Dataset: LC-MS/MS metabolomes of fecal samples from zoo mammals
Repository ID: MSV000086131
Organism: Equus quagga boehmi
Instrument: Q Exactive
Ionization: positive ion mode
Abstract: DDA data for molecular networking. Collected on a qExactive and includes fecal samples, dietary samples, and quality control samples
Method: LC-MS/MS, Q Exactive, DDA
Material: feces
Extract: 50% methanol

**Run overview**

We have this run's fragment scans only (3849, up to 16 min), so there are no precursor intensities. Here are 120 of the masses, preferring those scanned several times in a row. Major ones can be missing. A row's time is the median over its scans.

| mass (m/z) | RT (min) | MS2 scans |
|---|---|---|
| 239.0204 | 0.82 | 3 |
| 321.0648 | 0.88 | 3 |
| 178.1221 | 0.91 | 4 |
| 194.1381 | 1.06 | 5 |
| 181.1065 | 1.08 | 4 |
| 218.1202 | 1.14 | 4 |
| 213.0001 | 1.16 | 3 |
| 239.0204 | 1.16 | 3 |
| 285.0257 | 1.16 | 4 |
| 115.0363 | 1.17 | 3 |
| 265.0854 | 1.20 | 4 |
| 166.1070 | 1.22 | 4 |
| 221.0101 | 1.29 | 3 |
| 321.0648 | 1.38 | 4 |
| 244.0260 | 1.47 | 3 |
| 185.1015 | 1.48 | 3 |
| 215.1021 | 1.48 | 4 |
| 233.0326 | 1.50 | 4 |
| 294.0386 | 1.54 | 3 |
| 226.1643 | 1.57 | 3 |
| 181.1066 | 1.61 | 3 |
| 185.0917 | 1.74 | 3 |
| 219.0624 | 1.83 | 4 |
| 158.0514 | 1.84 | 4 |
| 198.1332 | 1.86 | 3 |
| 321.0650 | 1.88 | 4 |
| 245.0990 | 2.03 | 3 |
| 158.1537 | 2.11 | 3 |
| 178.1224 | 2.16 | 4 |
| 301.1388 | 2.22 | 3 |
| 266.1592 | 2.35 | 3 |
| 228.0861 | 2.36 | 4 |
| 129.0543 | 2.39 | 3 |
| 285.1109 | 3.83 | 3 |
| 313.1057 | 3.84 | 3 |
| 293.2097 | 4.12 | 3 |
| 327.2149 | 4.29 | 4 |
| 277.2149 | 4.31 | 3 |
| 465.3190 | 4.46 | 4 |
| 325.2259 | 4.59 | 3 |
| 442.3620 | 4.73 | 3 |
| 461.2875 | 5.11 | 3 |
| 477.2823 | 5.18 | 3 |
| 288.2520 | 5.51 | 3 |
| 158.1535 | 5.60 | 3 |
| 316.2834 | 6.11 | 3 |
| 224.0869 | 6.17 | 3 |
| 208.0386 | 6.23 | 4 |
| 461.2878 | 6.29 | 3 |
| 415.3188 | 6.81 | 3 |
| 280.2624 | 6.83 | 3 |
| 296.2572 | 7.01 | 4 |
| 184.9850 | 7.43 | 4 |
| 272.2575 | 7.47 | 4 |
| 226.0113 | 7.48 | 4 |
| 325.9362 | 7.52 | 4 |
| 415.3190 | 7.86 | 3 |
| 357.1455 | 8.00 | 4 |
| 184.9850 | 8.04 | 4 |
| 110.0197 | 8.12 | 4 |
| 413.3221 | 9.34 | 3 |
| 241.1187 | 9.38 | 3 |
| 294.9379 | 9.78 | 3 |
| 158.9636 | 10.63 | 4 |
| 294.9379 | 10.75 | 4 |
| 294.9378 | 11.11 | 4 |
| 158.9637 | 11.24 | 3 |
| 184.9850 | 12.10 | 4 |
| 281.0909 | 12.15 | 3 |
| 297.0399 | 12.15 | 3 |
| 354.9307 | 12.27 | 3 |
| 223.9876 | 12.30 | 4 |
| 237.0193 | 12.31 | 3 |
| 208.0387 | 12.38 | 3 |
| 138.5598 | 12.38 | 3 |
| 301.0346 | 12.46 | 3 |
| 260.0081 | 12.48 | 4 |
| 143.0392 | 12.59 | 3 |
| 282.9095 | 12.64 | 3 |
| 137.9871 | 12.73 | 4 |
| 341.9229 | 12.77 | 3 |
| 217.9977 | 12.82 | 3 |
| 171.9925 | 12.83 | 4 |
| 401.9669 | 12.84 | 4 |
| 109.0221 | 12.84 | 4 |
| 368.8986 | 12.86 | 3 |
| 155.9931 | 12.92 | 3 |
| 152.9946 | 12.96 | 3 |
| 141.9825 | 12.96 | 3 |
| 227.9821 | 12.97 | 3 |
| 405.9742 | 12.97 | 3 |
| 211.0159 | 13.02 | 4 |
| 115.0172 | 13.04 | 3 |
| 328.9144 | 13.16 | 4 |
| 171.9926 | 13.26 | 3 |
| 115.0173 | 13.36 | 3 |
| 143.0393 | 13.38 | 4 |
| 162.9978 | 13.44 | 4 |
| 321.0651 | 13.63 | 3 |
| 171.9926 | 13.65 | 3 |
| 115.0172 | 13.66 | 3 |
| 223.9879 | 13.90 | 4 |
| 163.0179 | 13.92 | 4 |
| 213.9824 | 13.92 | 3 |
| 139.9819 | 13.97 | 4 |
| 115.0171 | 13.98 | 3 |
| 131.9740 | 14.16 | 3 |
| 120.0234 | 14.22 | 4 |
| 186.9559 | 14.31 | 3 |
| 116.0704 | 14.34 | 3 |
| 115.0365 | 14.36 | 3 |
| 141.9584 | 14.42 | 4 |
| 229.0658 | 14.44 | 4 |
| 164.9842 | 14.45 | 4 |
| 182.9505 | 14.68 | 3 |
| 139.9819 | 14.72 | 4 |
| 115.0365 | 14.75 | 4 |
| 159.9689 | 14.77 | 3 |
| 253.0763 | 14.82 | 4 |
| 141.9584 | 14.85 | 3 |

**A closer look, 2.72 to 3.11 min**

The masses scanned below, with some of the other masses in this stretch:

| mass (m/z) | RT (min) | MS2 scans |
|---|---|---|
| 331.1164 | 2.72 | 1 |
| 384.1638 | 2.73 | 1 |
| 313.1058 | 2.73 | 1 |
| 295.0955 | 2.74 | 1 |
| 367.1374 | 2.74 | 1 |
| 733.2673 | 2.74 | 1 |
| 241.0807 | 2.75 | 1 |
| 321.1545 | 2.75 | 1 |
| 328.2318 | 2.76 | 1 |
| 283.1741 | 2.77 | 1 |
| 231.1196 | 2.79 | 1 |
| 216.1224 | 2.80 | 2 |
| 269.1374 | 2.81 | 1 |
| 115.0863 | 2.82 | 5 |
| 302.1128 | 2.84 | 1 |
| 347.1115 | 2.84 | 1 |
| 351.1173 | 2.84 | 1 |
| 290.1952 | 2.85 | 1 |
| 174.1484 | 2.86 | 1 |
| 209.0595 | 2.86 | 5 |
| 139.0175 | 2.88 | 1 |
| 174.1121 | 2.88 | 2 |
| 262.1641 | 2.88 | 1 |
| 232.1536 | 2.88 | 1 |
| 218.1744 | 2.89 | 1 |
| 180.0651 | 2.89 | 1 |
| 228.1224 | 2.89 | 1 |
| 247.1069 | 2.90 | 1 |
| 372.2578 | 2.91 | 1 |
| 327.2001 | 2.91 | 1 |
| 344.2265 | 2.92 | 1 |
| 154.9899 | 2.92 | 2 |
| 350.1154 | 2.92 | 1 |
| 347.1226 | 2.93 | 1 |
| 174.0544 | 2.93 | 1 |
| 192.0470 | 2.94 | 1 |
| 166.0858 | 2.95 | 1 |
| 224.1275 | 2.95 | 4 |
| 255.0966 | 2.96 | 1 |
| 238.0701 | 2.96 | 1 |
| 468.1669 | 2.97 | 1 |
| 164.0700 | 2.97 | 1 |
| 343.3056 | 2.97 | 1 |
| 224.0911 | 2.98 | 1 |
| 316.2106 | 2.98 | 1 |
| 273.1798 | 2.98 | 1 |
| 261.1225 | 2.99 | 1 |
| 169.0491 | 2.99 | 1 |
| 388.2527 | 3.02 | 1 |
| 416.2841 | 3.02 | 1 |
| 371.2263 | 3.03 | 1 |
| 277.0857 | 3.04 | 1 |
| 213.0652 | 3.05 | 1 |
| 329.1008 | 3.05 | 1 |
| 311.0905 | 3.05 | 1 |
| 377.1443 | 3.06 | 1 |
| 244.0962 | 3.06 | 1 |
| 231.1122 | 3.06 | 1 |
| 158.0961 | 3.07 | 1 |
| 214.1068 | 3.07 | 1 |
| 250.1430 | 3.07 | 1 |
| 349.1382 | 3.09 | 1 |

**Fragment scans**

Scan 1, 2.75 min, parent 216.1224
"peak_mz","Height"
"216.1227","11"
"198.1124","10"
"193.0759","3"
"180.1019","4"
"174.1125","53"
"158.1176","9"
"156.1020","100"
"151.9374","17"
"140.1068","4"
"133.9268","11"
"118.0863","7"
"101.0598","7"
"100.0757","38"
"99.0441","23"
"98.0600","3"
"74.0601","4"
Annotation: Ion formula C10H18NO4+; adduct and structure open. Estimated probability 1.00.
Peaks:
99.0441: C5H7O2+
100.0757: C5H10NO+
101.0598: C5H9O2+
118.0863: C5H12NO2+ loss of C5H6O2
156.1020: C8H14NO2+ loss of C2H4O2
158.1176: C8H16NO2+ loss of C2H2O2
174.1125: C8H16NO3+ loss of C2H2O
198.1124: C10H16NO3+ loss of H2O
216.1227: C10H18NO4+ (precursor)

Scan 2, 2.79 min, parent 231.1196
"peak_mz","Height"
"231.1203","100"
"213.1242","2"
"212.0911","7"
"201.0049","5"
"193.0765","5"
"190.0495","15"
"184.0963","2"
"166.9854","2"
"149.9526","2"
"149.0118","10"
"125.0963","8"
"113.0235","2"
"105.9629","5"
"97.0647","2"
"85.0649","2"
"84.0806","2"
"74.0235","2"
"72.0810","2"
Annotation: Fragments with one fitting formula: 84.0806 C5H10N+. No confident formula. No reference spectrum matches.

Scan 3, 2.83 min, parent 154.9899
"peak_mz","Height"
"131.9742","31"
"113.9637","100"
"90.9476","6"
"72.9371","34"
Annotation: Likely inorganic or metal-containing ion. Estimated probability 0.80.

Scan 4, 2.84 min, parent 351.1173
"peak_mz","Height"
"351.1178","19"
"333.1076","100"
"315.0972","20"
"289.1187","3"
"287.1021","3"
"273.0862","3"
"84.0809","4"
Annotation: Ion formula C16H19N2O7+; adduct and structure open. Estimated probability 0.99.
Peaks:
84.0809: C5H10N+
315.0972: C16H15N2O5+ loss of 2 H2O
333.1076: C16H17N2O6+ loss of H2O
351.1178: C16H19N2O7+ (precursor)

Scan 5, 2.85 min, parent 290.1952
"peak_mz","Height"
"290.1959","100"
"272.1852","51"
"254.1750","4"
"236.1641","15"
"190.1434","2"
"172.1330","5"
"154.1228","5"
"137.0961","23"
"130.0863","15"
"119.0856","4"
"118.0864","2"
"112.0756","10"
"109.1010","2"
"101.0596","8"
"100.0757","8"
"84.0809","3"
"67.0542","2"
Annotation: Ion C14H28NO5+, likely [M+H]+ of C14H27NO5; structure open. Estimated probability 0.99.
Peaks:
84.0809: C5H10N+
100.0757: C5H10NO+
101.0596: C5H9O2+
109.1010: C8H13+
112.0756: C6H10NO+
119.0856: C9H11+
130.0863: C6H12NO2+
137.0961: C9H13O+
154.1228: C9H16NO+
172.1330: C9H18NO2+
236.1641: C14H22NO2+ loss of 3 H2O
254.1750: C14H24NO3+ loss of 2 H2O
272.1852: C14H26NO4+ loss of H2O
290.1959: C14H28NO5+ (precursor)

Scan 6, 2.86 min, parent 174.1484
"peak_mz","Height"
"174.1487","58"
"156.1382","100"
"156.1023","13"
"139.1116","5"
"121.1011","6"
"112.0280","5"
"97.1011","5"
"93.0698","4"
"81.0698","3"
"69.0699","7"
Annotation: Tentatively 9-aminononanoic acid, NCCCCCCCCC(=O)O (C9H19NO2, [M+H]+). Estimated probability 0.68.
Candidates for C9H19NO2 [M+H]+, with the chance of each:
9-aminononanoic acid, NCCCCCCCCC(=O)O, p=0.68
none of these, p=0.32
Peaks:
69.0699: C5H9+
97.1011: C7H13+ loss of C2H7NO2
121.1011: C9H13+ loss of 2 H2O + NH3
139.1116: C9H15O+ loss of H2O + NH3
156.1382: C9H18NO+ loss of H2O
174.1487: C9H20NO2+ (precursor)

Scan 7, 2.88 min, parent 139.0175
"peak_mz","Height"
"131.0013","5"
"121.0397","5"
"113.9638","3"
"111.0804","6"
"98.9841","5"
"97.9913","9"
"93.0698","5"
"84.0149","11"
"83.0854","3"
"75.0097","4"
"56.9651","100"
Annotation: Probably not a sample metabolite as such: calcium adduct ion, CaC4H7N2O+. Estimated probability 0.92.

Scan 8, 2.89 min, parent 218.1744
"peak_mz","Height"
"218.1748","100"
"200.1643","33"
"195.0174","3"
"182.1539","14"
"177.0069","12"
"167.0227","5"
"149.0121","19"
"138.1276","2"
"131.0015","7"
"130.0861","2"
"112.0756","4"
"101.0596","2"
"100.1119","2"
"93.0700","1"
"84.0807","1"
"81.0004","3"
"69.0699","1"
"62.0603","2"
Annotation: Tentatively 9-(2-hydroxyethylamino)nonanoic acid, O=C(O)CCCCCCCCNCCO (C11H23NO3, [M+H]+). Estimated probability 0.50.
Candidates for C11H23NO3 [M+H]+, with the chance of each:
9-(2-hydroxyethylamino)nonanoic acid, O=C(O)CCCCCCCCNCCO, p=0.50
8-(3-hydroxypropylamino)octanoic acid, O=C(O)CCCCCCCNCCCO, p=0.03
11-(hydroxyamino)undecanoic acid, O=C(O)CCCCCCCCCCNO, p=0.03
none of these, p=0.44
Peaks:
62.0603: C2H8NO+
100.1119: C6H14N+
101.0596: C5H9O2+
112.0756: C6H10NO+
130.0861: C6H12NO2+ loss of C5H12O
138.1276: C9H16N+
182.1539: C11H20NO+ loss of 2 H2O
200.1643: C11H22NO2+ loss of H2O
218.1748: C11H24NO3+ (precursor)

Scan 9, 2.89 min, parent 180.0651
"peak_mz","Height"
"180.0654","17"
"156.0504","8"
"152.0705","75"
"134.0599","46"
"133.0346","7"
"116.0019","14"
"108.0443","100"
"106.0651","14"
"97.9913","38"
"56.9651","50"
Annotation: Ion formula C9H10NO3+; adduct and structure open. Estimated probability 0.93.
Peaks:
106.0651: C7H8N+ loss of C2H2O3
108.0443: C6H6NO+ loss of C3H4O2
134.0599: C8H8NO+ loss of CH2O2
152.0705: C8H10NO2+ loss of CO
180.0654: C9H10NO3+ (precursor)

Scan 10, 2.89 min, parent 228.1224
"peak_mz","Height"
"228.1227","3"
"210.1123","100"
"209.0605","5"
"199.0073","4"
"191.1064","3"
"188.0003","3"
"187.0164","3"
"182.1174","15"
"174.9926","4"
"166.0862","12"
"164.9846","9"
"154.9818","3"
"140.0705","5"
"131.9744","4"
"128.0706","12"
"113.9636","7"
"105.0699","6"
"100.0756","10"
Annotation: Ion C11H18NO4+, likely [M+H]+ of C11H17NO4; structure open. Estimated probability 0.80.
Peaks:
100.0756: C5H10NO+
105.0699: C8H9+
128.0706: C6H10NO2+
140.0705: C7H10NO2+ loss of C4H8O2
166.0862: C9H12NO2+ loss of C2H6O2
182.1174: C10H16NO2+ loss of CH2O2
210.1123: C11H16NO3+ loss of H2O
228.1227: C11H18NO4+ (precursor)

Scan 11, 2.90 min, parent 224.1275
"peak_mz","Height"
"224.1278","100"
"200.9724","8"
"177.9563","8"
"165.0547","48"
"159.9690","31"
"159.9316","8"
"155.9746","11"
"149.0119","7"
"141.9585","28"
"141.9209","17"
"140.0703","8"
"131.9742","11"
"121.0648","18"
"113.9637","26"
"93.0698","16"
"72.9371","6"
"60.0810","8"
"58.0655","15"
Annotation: Ion formula C12H18NO3+; adduct and structure open. This scan alone may not settle the call.

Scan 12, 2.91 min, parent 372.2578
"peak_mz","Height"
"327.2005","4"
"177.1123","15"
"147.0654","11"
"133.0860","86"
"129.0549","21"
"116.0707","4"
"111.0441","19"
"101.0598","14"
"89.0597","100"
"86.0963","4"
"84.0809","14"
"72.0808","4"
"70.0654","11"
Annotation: Tentatively CCOCCOCCOCCOCCOCCOCCOCCO (C16H34O8, [M+NH4]+). Estimated probability 0.51. Likely class: Organooxygen compounds. This scan alone may not settle the call.
Candidates for C16H34O8 [M+NH4]+, with the chance of each:
CCOCCOCCOCCOCCOCCOCCOCCO, p=0.51
none of these, p=0.49
Peaks:
89.0597: C4H9O2+
101.0598: C5H9O2+
111.0441: C6H7O2+
129.0549: C6H9O3+
133.0860: C6H13O3+
147.0654: C6H11O4+
177.1123: C8H17O4+
327.2005: C14H31O8+ loss of C2H7N

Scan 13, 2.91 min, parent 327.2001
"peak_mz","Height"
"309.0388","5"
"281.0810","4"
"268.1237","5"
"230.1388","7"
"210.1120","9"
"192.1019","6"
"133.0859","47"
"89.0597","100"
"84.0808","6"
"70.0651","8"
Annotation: heptaethylene glycol, OCCOCCOCCOCCOCCOCCOCCO; C14H30O8, [M+H]+. No standard was run. Estimated probability 0.92. Likely class: Organooxygen compounds. This scan alone may not settle the call.
Candidates for C14H30O8 [M+H]+, with the chance of each:
heptaethylene glycol, OCCOCCOCCOCCOCCOCCOCCO, p=0.92
none of these, p=0.08
Peaks:
89.0597: C4H9O2+
133.0859: C6H13O3+

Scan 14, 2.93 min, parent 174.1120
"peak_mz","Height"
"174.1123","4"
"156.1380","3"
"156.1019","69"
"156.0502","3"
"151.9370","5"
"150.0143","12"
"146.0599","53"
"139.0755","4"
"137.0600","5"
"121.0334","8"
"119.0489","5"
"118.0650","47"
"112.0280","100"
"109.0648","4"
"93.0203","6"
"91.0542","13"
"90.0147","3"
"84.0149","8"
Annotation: Ion C8H16NO3+, likely [M+H]+ of C8H15NO3; structure open.

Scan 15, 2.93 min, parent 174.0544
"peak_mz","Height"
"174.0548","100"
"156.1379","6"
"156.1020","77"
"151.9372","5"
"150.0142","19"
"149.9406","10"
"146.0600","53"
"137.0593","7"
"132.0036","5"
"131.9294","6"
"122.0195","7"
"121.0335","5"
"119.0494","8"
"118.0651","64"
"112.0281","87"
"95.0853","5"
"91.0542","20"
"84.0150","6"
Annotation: Ion formula probably C10H8NO2+.

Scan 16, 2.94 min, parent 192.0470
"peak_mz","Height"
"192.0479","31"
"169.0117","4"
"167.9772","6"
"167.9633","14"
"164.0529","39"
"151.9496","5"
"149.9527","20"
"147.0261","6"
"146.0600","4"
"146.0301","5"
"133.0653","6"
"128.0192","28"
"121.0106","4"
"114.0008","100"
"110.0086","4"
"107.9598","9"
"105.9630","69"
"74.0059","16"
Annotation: Ion formula probably C10H10NOS+. This spectrum alone may not be enough to confirm it. Estimated probability 0.82.
Peaks:
74.0059: C2H4NS+
114.0008: C4H4NOS+ loss of C6H6
133.0653: C9H9O+ loss of CHNS
147.0261: C9H7S+ loss of CH3NO
164.0529: C9H10NS+ loss of CO
192.0479: C10H10NOS+ (precursor)

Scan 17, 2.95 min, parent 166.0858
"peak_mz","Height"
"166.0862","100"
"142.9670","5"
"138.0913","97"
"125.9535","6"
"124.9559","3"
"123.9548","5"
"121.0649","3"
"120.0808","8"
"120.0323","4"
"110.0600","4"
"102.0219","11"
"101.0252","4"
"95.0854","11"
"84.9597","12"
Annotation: Ion formula probably C9H12NO2+. Estimated probability 0.56.
Peaks:
95.0854: C7H11+ loss of C2HNO2
120.0808: C8H10N+ loss of CH2O2
138.0913: C8H12NO+ loss of CO
166.0862: C9H12NO2+ (precursor)

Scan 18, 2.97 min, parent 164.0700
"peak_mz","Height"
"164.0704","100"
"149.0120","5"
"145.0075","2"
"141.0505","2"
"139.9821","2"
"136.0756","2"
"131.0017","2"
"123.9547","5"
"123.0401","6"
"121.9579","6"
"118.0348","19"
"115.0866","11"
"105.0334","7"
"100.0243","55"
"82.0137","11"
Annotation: Ion formula probably C9H10NO2+. This spectrum alone may not be enough to confirm it.

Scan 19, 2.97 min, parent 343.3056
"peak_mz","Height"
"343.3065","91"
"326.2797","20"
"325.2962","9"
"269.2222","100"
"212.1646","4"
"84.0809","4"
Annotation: Ion formula probably C18H39N4O2+. Estimated probability 0.79.
Peaks:
84.0809: C5H10N+
212.1646: C12H22NO2+
269.2222: C15H29N2O2+ loss of C3H10N2
325.2962: C18H37N4O+ loss of H2O
326.2797: C18H36N3O2+ loss of NH3
343.3065: C18H39N4O2+ (precursor)

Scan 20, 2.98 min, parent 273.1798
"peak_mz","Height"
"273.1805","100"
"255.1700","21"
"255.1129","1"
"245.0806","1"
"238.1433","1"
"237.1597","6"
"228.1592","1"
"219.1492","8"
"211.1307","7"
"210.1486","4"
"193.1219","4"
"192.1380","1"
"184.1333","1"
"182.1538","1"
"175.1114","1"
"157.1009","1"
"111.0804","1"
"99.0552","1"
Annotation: Ion C13H25N2O4+, likely [M+H]+ of C13H24N2O4; structure open. Estimated probability 0.88.
Peaks:
99.0552: C4H7N2O+
111.0804: C7H11O+
175.1114: C12H15O+
182.1538: C11H20NO+ loss of C2H5NO3
184.1333: C10H18NO2+ loss of C3H7NO2
192.1380: C12H18NO+
193.1219: C12H17O2+
210.1486: C12H20NO2+ loss of CH5NO2
219.1492: C13H19N2O+ loss of 3 H2O
228.1592: C12H22NO3+ loss of CH3NO
237.1597: C13H21N2O2+ loss of 2 H2O
238.1433: C13H20NO3+ loss of H2O + NH3
255.1700: C13H23N2O3+ loss of H2O
273.1805: C13H25N2O4+ (precursor)

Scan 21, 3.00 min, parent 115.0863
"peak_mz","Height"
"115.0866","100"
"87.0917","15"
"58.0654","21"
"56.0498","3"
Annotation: Tentatively 1,3-Dimethyl-2-imidazolidinone, CN1CCN(C)C1=O (C5H10N2O, [M+H]+). Estimated probability 0.68.
Candidates for C5H10N2O [M+H]+, with the chance of each:
1,3-Dimethyl-2-imidazolidinone, CN1CCN(C)C1=O, p=0.68
1-methylpiperazin-2-one, CN1CCNCC1=O, p=0.07
none of these, p=0.25
Peaks:
56.0498: C3H6N+ loss of C2H5NO
58.0654: C3H8N+ loss of C2H3NO
87.0917: C4H11N2+ loss of CO
115.0866: C5H11N2O+ (precursor)

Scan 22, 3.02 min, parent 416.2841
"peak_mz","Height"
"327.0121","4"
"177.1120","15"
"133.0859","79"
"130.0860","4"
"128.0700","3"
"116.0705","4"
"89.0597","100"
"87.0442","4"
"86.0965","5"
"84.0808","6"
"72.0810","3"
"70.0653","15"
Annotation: Ion C18H42NO9+, likely [M+NH4]+ of C18H38O9; structure open. Estimated probability 0.78. Likely class: Organooxygen compounds. This scan alone may not settle the call.
Candidates for C18H38O9 [M+NH4]+, with the chance of each:
3,6,9,12,15,18,21,24-octaoxahexacosan-1-ol, CCOCCOCCOCCOCCOCCOCCOCCOCCO, p=0.30
none of these, p=0.70
Peaks:
87.0442: C4H7O2+
89.0597: C4H9O2+
133.0859: C6H13O3+
177.1120: C8H17O4+

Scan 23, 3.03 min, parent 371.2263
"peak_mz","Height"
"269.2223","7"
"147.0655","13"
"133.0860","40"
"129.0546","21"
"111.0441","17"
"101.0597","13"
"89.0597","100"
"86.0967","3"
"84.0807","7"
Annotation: Likely Octaethylene glycol, OCCOCCOCCOCCOCCOCCOCCOCCO (C16H34O9, [M+H]+). Estimated probability 0.83.
Candidates for C16H34O9 [M+H]+, with the chance of each:
Octaethylene glycol, OCCOCCOCCOCCOCCOCCOCCOCCO, p=0.83
none of these, p=0.17
Peaks:
89.0597: C4H9O2+
101.0597: C5H9O2+
111.0441: C6H7O2+
129.0546: C6H9O3+
133.0860: C6H13O3+
147.0655: C6H11O4+

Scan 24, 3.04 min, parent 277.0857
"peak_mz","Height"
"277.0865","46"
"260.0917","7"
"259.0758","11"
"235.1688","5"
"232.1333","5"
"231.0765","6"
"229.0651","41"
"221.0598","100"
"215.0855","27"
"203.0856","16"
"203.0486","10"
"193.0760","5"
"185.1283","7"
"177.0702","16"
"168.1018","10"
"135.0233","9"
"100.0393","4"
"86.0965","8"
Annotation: Precursor loses H2O to 259.0758, C2H2O3 to 203.0856. Ranked ion formulas (unconfirmed): C18H13O3+, score 0.78. Under C18H13O3+: peaks explained: 259.0758 C18H11O2+, 229.0651 C17H9O+, 221.0598 C15H9O2+, 215.0855 C17H11+, 203.0856 C16H11+, 177.0702 C14H9+. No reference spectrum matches.

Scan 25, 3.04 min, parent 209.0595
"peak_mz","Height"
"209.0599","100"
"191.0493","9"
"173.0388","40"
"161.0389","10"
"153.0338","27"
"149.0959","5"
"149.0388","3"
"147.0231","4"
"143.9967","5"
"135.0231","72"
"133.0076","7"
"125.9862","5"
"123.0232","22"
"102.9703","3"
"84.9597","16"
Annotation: Probably not a sample metabolite as such: calcium adduct ion, CaC8H13N2O2+. This scan alone may not settle the call. Estimated probability 0.81.

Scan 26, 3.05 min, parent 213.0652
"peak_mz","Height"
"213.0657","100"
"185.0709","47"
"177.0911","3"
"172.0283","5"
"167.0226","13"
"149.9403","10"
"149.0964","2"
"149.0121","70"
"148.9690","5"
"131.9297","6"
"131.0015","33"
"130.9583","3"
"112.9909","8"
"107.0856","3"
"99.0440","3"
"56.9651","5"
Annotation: Ion formula probably C12H9N2O2+. This spectrum alone may not be enough to confirm it.

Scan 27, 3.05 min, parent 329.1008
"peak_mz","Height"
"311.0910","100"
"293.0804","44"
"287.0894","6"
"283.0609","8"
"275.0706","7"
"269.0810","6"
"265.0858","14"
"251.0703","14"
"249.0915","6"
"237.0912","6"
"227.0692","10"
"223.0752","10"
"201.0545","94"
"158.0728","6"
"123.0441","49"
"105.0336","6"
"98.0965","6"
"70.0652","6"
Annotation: Ion C18H17O6+, likely [M+H]+ of C18H16O6; structure open. Estimated probability 0.95.
Peaks:
105.0336: C7H5O+
123.0441: C7H7O2+
201.0545: C12H9O3+
223.0752: C15H11O2+
237.0912: C16H13O2+ loss of C2H4O4
249.0915: C17H13O2+ loss of CH4O4
251.0703: C16H11O3+ loss of C2H6O3
265.0858: C17H13O3+ loss of CH2O2 + H2O
269.0810: C16H13O4+ loss of C2H4O2
275.0706: C18H11O3+ loss of 3 H2O
283.0609: C16H11O5+ loss of C2H6O
293.0804: C18H13O4+ loss of 2 H2O
311.0910: C18H15O5+ loss of H2O

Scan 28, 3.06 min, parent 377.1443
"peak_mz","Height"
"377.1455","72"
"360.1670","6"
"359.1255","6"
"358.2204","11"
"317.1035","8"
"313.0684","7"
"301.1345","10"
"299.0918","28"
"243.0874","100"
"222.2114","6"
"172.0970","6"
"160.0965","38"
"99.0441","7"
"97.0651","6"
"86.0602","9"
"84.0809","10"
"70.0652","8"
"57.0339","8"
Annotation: Likely Riboflavin, Cc1cc2nc3c(=O)[nH]c(=O)nc-3n(CC(O)C(O)C(O)CO)c2cc1C (C17H20N4O6, [M+H]+). Estimated probability 0.83. Likely class: Pteridines and derivatives.
Candidates for C17H20N4O6 [M+H]+, with the chance of each:
Riboflavin, Cc1cc2nc3c(=O)[nH]c(=O)nc-3n(CC(O)C(O)C(O)CO)c2cc1C, p=0.83
Cc1cc2nc3[nH]c(=O)n(CC(O)C(O)C(O)CO)c(=O)c3nc2cc1C, p=0.04
Cc1cccc2c1nc1c(=O)n(C)c(=O)nc-1n2CC(O)C(O)C(O)CO, p=0.03
none of these, p=0.10
Peaks:
57.0339: C3H5O+
70.0652: C4H8N+
84.0809: C5H10N+
86.0602: C4H8NO+
97.0651: C6H9O+
99.0441: C5H7O2+
160.0965: C7H14NO3+
172.0970: C8H14NO3+
243.0874: C12H11N4O2+
377.1455: C17H21N4O6+ (precursor)

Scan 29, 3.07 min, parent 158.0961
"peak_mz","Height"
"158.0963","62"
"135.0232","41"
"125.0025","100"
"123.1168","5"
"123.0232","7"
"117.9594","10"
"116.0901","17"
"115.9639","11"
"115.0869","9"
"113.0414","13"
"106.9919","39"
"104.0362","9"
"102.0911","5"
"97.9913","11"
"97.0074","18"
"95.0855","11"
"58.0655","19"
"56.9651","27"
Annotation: Ion formula C11H12N+; adduct and structure open. Possibly formed in the source. Much of the strong signal is not assigned to this ion.

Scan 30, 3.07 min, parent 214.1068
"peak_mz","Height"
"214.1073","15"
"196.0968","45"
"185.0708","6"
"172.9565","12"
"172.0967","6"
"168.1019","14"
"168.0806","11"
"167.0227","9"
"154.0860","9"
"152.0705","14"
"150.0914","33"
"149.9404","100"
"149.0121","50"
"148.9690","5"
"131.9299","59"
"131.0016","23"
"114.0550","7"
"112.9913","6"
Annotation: Ion formula probably C10H16NO4+. Much of the strong signal is not assigned to this ion.

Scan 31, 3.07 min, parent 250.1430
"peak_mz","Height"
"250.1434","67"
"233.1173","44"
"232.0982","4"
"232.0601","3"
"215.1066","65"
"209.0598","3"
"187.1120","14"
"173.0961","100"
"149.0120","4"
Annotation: Ion formula C14H20NO3+; adduct and structure open. Estimated probability 1.00.
Peaks:
173.0961: C12H13O+ loss of C2H7NO2
187.1120: C13H15O+ loss of CH5NO2
215.1066: C14H15O2+ loss of H2O + NH3
233.1173: C14H17O3+ loss of NH3
250.1434: C14H20NO3+ (precursor)

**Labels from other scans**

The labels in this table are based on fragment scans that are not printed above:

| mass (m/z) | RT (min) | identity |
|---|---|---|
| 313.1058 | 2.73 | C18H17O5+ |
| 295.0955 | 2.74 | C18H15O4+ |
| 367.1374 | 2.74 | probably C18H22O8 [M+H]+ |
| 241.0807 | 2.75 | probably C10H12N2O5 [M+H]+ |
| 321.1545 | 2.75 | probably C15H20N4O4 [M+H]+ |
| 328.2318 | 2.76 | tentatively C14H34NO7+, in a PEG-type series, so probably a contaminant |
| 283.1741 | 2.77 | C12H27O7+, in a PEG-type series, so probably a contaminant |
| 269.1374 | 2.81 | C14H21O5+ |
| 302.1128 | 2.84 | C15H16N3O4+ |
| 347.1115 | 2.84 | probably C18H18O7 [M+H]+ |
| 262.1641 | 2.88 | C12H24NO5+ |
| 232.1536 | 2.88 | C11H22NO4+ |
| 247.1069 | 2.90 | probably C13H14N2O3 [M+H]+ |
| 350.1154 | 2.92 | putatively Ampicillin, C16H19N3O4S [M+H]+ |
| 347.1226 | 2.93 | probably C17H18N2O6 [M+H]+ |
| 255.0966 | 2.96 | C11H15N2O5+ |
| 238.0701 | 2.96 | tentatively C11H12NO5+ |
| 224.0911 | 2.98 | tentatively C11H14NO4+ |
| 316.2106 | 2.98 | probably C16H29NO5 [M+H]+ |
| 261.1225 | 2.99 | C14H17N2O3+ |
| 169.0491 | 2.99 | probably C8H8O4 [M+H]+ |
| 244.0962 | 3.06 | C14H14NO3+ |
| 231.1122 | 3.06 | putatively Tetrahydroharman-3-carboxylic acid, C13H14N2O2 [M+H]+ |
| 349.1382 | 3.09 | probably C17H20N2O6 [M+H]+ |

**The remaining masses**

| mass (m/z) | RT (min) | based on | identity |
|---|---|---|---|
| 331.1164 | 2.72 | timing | probably [M+H-2H2O]+ of the molecule that gives 367.1374 (C18H22O8) |
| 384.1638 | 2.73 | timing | probably [M+NH4]+ of the molecule that gives 367.1374 (C18H22O8) |
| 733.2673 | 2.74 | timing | probably [2M+H]+ of the molecule that gives 367.1374 (C18H22O8) |
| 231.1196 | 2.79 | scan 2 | unknown |
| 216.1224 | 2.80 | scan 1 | C10H18NO4+ |
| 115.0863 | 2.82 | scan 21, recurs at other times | tentatively 1,3-Dimethyl-2-imidazolidinone, C5H10N2O [M+H]+ (perhaps background, or a peak's tail) |
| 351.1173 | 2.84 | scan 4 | C16H19N2O7+ |
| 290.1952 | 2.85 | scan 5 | probably C14H27NO5 [M+H]+ |
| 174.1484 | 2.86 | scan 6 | tentatively 9-aminononanoic acid, C9H19NO2 [M+H]+ |
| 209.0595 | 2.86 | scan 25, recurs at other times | probably a calcium adduct ion (perhaps background, or a peak's tail) |
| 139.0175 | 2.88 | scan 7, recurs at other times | probably a calcium adduct ion (perhaps background, or a peak's tail) |
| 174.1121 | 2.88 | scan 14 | probably C8H15NO3 [M+H]+ |
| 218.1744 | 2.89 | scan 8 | tentatively 9-(2-hydroxyethylamino)nonanoic acid, C11H23NO3 [M+H]+ |
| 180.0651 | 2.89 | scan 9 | C9H10NO3+ |
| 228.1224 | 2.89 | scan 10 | probably C11H17NO4 [M+H]+ |
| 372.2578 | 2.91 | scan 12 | tentatively CCOCCOCCOCCOCCOCCOCCOCCO, C16H34O8 [M+NH4]+, usually a lab contaminant |
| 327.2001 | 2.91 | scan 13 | likely heptaethylene glycol, C14H30O8 [M+H]+, usually a lab contaminant |
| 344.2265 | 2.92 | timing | probably [M+NH4]+ of the molecule that gives 327.2001 (likely heptaethylene glycol), usually a lab contaminant |
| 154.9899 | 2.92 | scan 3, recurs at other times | probably an inorganic or metal-containing ion (perhaps background, or a peak's tail) |
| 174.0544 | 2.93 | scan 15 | tentatively C10H8NO2+ |
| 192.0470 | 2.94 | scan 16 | tentatively C10H10NOS+ |
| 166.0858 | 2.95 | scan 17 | tentatively C9H12NO2+ |
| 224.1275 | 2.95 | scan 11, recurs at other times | probably C12H18NO3+ (perhaps background, or a peak's tail) |
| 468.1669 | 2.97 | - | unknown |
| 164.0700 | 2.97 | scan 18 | tentatively C9H10NO2+ |
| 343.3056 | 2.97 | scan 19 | tentatively C18H39N4O2+ |
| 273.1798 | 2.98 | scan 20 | probably C13H24N2O4 [M+H]+ |
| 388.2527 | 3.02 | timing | probably [M+NH4]+ of the molecule that gives 371.2263 (likely Octaethylene glycol), usually a lab contaminant |
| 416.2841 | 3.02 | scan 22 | probably C18H38O9 [M+NH4]+, in a PEG-type series, so probably a contaminant |
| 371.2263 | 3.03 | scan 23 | likely Octaethylene glycol, C16H34O9 [M+H]+, usually a lab contaminant |
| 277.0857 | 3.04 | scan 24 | unknown |
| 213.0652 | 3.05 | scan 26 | tentatively C12H9N2O2+ |
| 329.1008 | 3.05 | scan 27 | probably C18H16O6 [M+H]+ |
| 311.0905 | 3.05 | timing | probably [M+H-H2O]+ of the molecule that gives 329.1008 (C18H16O6) |
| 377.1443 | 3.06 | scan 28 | likely Riboflavin, C17H20N4O6 [M+H]+ |
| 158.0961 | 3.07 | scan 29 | probably C11H12N+ (the spectrum may be mixed) |
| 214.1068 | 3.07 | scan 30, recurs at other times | tentatively C10H16NO4+ (the spectrum may be mixed) (perhaps background, or a peak's tail) |
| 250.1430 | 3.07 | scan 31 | C14H20NO3+ |

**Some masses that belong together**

- At 2.74 min, 4 masses probably come from one molecule, C18H22O8: 367.1374 [M+H]+, 384.1638 [M+NH4]+, 331.1164 [M+H-2H2O]+ and 733.2673 [2M+H]+.
- At 2.91 min, 2 masses probably come from one molecule, likely heptaethylene glycol (C14H30O8), usually a lab contaminant: 327.2001 [M+H]+ and 344.2265 [M+NH4]+.
- At 3.03 min, 2 masses probably come from one molecule, likely Octaethylene glycol (C16H34O9), usually a lab contaminant: 371.2263 [M+H]+ and 388.2527 [M+NH4]+.
- At 3.05 min, 2 masses probably come from one molecule, C18H16O6: 329.1008 [M+H]+ and 311.0905 [M+H-H2O]+.